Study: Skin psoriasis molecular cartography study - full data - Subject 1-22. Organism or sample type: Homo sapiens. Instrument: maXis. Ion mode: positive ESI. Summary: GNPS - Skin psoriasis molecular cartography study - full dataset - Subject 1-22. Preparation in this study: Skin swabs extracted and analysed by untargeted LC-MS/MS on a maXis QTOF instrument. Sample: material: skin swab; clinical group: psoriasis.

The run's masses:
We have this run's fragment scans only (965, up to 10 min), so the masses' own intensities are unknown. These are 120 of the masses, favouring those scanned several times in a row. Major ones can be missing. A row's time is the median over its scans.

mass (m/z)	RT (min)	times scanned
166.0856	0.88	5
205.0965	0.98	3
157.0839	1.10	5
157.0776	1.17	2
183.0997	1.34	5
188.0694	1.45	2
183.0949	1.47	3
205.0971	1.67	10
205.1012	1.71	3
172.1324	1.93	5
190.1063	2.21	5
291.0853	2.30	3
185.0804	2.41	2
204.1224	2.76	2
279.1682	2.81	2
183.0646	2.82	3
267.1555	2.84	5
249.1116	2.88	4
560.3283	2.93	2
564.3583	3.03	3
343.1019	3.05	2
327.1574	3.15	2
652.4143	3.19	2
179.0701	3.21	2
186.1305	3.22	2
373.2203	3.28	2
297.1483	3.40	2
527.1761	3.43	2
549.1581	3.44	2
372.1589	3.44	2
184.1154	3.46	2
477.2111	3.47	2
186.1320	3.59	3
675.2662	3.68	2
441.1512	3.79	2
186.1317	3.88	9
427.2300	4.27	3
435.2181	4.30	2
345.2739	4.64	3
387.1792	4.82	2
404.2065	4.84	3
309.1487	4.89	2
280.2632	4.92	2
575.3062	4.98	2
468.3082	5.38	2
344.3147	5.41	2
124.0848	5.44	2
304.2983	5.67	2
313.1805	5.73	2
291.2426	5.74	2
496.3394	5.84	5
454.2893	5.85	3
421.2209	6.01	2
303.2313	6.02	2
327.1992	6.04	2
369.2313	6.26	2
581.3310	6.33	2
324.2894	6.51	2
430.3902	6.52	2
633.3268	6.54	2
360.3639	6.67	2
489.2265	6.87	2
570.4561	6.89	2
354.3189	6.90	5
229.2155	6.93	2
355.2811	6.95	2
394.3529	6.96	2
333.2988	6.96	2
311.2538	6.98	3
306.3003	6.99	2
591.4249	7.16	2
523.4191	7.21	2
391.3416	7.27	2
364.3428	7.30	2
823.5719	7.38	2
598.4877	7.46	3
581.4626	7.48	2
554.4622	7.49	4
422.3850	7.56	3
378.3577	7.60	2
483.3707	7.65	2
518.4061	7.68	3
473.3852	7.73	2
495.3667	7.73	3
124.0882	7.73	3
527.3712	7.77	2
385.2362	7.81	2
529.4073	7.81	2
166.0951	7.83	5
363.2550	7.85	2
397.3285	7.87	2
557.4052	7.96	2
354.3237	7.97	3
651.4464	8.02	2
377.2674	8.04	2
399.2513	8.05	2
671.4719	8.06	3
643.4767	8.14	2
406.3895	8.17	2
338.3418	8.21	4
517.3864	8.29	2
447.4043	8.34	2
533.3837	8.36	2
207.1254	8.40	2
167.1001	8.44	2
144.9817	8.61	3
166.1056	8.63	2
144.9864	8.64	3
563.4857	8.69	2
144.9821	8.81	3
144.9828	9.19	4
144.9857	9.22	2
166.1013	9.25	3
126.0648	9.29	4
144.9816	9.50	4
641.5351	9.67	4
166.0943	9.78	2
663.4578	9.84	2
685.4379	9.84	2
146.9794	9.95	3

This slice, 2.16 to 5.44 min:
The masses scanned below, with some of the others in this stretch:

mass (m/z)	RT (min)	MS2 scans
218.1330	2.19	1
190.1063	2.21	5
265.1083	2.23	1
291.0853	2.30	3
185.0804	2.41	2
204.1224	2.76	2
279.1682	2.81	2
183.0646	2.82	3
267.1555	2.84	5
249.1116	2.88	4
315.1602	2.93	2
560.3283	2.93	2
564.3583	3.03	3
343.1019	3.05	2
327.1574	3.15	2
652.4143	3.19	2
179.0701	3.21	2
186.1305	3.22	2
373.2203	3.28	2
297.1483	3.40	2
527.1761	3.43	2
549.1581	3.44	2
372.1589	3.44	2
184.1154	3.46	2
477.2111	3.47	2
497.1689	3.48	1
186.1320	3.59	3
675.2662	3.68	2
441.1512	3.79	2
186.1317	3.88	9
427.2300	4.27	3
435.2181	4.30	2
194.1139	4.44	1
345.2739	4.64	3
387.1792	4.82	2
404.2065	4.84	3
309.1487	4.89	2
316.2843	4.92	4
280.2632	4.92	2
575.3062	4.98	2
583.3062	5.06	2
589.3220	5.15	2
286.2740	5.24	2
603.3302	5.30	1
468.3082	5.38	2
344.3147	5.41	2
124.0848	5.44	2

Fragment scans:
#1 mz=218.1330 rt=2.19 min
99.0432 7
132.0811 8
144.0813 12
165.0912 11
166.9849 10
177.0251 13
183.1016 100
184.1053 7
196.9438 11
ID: No formula scored well. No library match.

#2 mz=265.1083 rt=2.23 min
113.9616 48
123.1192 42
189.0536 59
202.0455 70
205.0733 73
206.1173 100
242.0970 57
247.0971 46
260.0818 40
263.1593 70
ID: Losses from the precursor: H2O to 247.0971. Ion formula probably C14H17O5+. A better scan would help confirm this.

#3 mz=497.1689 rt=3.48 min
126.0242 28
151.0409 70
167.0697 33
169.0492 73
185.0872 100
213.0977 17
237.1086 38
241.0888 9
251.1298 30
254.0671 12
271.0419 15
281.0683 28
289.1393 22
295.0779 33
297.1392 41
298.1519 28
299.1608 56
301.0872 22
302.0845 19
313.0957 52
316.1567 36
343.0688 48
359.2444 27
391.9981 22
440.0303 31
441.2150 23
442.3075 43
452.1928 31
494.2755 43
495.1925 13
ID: Ion formula probably C23H29O12+. A better scan would help confirm this. Some main peaks are unassigned, so the spectrum may be mixed.

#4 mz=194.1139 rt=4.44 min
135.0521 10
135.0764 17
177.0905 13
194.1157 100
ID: Ion formula C9H17NNaO2+; adduct and structure open. This ion alone may not settle the call.

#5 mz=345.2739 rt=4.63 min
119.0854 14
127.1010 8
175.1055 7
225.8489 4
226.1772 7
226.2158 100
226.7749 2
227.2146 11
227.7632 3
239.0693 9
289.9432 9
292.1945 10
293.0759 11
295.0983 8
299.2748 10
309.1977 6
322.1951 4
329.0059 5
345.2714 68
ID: [M+H]+ of C18H36N2O4; probably CCCCCCCCCCCC(=O)NCCN(CCO)CC(=O)O or a near isomer. Confidence 0.70.

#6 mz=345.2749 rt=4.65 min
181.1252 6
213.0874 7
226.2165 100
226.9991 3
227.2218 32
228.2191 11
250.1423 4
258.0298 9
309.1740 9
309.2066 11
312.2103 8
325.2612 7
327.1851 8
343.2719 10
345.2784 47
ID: Ion formula probably C18H37N2O4+. Confidence 0.53.
Possible structures for C18H36N2O4 [M+H]+ (probability):
- CCCCCCCCCCCC(=O)NCCN(CCO)CC(=O)O (0.28)
- not listed (0.72)

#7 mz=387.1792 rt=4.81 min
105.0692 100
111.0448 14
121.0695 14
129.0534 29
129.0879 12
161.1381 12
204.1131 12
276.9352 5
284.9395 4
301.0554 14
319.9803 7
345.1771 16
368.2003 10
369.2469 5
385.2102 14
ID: Ion C22H27O6+, likely [M+H]+ of C22H26O6; structure open. Confidence 0.81.
Possible structures for C22H26O6 [M+H]+ (probability):
- Cc1ccc(C2OC3COC(c4ccc(C)cc4)OC3C(C(O)CO)O2)cc1 (0.46)
- Cc1cccc(C2OC3COC(c4cccc(C)c4)OC3C(C(O)CO)O2)c1 (0.10)
- Cc1ccc(C2OC3COC(c4ccccc4C)OC3C(C(O)CO)O2)cc1 (0.10)
- Cc1ccccc1C1OC2COC(c3ccccc3C)OC2C(C(O)CO)O1 (0.04)
- not listed (0.30)

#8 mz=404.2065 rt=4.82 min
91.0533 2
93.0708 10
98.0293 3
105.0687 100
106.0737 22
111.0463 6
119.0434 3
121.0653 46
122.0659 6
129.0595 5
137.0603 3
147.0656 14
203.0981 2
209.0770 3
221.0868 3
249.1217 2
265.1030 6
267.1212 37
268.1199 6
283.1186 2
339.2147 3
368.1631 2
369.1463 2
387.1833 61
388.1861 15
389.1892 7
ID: Elutes with scan 7, and the two masses fit one molecule, C22H26O6, as [M+H]+ there and [M+NH4]+ here. The ion is then C22H30NO6+.
Possible structures for C22H26O6 [M+NH4]+ (probability):
- Cc1ccc(C2OC3COC(c4ccc(C)cc4)OC3C(C(O)CO)O2)cc1 (0.11)
- not listed (0.89)

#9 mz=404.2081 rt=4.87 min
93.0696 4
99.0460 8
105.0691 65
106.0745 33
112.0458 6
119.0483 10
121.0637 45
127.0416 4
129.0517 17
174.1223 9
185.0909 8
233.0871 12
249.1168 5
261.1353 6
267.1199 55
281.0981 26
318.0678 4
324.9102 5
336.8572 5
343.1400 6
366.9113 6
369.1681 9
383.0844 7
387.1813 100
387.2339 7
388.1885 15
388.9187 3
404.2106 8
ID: Appears at about the same time as scan 7, and the two masses fit one molecule, C22H26O6, as [M+H]+ there and [M+NH4]+ here. That would make the ion C22H30NO6+.
Possible structures for C22H26O6 [M+NH4]+ (probability):
- Cc1ccc(C2OC3COC(c4ccc(C)cc4)OC3C(C(O)CO)O2)cc1 (0.11)
- not listed (0.89)

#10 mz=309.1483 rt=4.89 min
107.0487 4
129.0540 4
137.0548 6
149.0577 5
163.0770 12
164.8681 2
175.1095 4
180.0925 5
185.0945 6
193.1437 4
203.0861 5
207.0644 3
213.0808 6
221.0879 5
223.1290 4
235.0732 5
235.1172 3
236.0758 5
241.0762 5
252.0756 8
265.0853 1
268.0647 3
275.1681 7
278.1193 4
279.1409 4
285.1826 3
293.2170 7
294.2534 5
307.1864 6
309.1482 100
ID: Ion formula probably C20H21O3+.

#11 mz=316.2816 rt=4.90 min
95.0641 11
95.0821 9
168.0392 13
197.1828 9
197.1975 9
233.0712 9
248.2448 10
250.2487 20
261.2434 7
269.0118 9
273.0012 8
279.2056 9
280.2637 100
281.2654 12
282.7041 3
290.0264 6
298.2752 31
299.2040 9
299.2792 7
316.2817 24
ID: Ion C18H38NO3+, likely [M+H]+ of C18H37NO3; structure open. A better scan would help confirm this. Confidence 0.75.

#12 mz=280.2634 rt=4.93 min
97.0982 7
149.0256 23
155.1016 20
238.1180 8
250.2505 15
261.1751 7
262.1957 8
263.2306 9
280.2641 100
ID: Ion formula probably C18H34NO+.

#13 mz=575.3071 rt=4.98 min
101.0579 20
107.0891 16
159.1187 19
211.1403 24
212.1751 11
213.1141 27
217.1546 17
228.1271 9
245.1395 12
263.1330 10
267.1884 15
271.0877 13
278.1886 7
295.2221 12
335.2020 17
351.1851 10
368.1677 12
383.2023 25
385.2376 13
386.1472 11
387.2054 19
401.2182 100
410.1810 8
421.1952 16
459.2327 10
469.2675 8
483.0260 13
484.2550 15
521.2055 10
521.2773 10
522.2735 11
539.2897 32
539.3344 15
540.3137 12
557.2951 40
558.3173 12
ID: Losses from the precursor: H2O to 557.2951. Ion formula C28H47O12+; adduct and structure open. A better scan would help confirm this. Some main peaks are unassigned, so the spectrum may be mixed.

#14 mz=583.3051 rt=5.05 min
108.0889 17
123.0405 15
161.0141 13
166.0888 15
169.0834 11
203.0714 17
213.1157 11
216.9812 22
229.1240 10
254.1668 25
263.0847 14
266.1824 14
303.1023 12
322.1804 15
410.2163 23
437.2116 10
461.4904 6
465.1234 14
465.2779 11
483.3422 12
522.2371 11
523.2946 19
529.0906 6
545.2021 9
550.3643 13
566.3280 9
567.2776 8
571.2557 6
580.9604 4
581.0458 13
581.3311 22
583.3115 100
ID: Ion formula probably C28H48NaO11+. This ion alone may not settle the call.

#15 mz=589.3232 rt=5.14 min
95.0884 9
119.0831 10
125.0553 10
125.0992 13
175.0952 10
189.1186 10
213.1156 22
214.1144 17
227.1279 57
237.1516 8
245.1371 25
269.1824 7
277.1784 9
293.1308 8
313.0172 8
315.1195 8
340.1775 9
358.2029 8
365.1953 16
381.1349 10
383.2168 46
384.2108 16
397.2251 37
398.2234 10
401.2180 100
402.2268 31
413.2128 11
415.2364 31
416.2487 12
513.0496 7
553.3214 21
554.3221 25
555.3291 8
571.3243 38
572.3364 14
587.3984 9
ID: Ion formula C29H49O12+; adduct and structure open. A better scan would help confirm this.

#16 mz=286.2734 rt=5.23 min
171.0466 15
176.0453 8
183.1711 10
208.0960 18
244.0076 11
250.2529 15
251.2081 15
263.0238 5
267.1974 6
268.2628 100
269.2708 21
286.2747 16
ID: Losses from the precursor: H2O to 268.2628, 2 H2O to 250.2529. Ion C17H36NO2+, likely [M+H]+ of C17H35NO2; structure open. A better scan would help confirm this. Confidence 0.88.

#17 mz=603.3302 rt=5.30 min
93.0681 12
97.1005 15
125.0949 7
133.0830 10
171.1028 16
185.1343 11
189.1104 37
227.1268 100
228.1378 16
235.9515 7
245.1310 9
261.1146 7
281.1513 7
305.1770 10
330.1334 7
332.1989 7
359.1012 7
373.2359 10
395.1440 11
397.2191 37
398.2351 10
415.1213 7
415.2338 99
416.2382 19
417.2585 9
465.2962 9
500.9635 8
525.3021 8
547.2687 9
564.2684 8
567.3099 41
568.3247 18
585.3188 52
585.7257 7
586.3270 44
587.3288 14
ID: Losses from the precursor: H2O to 585.3188, 2 H2O to 567.3099. Small ions: 97.1005 C7H13+. No formula scored well. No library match.

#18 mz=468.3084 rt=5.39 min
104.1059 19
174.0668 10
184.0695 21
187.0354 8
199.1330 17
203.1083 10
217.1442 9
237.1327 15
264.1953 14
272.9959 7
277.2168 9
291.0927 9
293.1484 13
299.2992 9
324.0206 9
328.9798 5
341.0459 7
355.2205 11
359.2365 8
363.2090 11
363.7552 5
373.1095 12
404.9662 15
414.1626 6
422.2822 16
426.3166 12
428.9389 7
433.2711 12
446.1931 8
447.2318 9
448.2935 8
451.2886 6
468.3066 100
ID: Losses from the precursor: H2O + NH3 to 433.2711. Ion formula probably C22H47NO7P+.

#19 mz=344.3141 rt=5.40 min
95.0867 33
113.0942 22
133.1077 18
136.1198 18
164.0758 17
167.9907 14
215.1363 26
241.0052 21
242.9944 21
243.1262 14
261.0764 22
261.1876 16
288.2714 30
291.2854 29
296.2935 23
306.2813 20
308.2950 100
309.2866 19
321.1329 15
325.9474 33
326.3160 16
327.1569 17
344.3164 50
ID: Ion formula probably C20H42NO3+. Some main peaks are unassigned, so the spectrum may be mixed.

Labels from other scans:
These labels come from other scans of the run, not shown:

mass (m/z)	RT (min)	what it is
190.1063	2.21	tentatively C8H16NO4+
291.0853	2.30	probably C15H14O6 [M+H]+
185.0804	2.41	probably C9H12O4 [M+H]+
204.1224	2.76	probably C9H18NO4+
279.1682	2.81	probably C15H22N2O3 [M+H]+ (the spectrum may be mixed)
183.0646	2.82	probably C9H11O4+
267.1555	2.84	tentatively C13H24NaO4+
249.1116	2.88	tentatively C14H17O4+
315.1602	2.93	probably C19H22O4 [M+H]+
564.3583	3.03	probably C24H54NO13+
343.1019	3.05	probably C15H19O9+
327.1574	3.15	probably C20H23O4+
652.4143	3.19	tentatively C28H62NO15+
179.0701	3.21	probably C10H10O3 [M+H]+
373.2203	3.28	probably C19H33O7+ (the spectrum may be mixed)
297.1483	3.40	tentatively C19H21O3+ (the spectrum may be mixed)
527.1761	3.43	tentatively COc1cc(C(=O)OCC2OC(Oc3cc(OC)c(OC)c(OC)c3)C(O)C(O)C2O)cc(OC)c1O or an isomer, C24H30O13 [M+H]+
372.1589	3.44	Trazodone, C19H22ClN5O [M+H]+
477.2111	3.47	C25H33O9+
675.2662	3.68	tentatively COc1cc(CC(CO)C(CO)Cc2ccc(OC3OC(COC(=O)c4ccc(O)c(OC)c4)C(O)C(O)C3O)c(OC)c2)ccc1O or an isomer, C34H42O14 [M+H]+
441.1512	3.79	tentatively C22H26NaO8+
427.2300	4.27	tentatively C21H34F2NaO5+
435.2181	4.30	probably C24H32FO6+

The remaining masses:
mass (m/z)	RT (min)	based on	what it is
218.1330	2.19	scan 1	no label
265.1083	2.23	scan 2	tentatively C14H17O5+
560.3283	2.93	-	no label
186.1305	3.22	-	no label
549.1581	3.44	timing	probably [M+Na]+ of the molecule that gives 527.1761 (C24H30O13)
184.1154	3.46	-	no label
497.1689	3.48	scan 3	tentatively C23H29O12+ (the spectrum may be mixed)
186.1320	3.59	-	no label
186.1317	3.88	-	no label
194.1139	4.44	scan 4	probably C9H17NNaO2+
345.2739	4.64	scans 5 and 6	likely CCCCCCCCCCCC(=O)NCCN(CCO)CC(=O)O or an isomer, C18H36N2O4 [M+H]+, usually a lab contaminant
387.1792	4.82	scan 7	probably C22H26O6 [M+H]+
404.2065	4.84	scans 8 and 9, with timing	probably [M+NH4]+ of the molecule that gives 387.1792 (C22H26O6)
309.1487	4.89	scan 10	tentatively C20H21O3+
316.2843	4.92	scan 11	probably C18H37NO3 [M+H]+
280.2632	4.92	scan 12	tentatively C18H34NO+
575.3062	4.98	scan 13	probably C28H47O12+ (the spectrum may be mixed)
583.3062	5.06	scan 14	tentatively C28H48NaO11+
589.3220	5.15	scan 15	probably C29H49O12+
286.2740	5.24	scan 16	probably C17H35NO2 [M+H]+
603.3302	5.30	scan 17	no label
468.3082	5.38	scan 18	tentatively C22H47NO7P+
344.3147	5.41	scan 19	tentatively C20H42NO3+ (the spectrum may be mixed)
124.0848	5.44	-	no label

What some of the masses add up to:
- At 3.43 min, 2 masses probably come from one molecule, tentatively COc1cc(C(=O)OCC2OC(Oc3cc(OC)c(OC)c(OC)c3)C(O)C(O)C2O)cc(OC)c1O or an isomer (C24H30O13): 527.1761 [M+H]+ and 549.1581 [M+Na]+.
- At 4.82 min, 2 masses probably come from one molecule, C22H26O6: 387.1792 [M+H]+ and 404.2065 [M+NH4]+.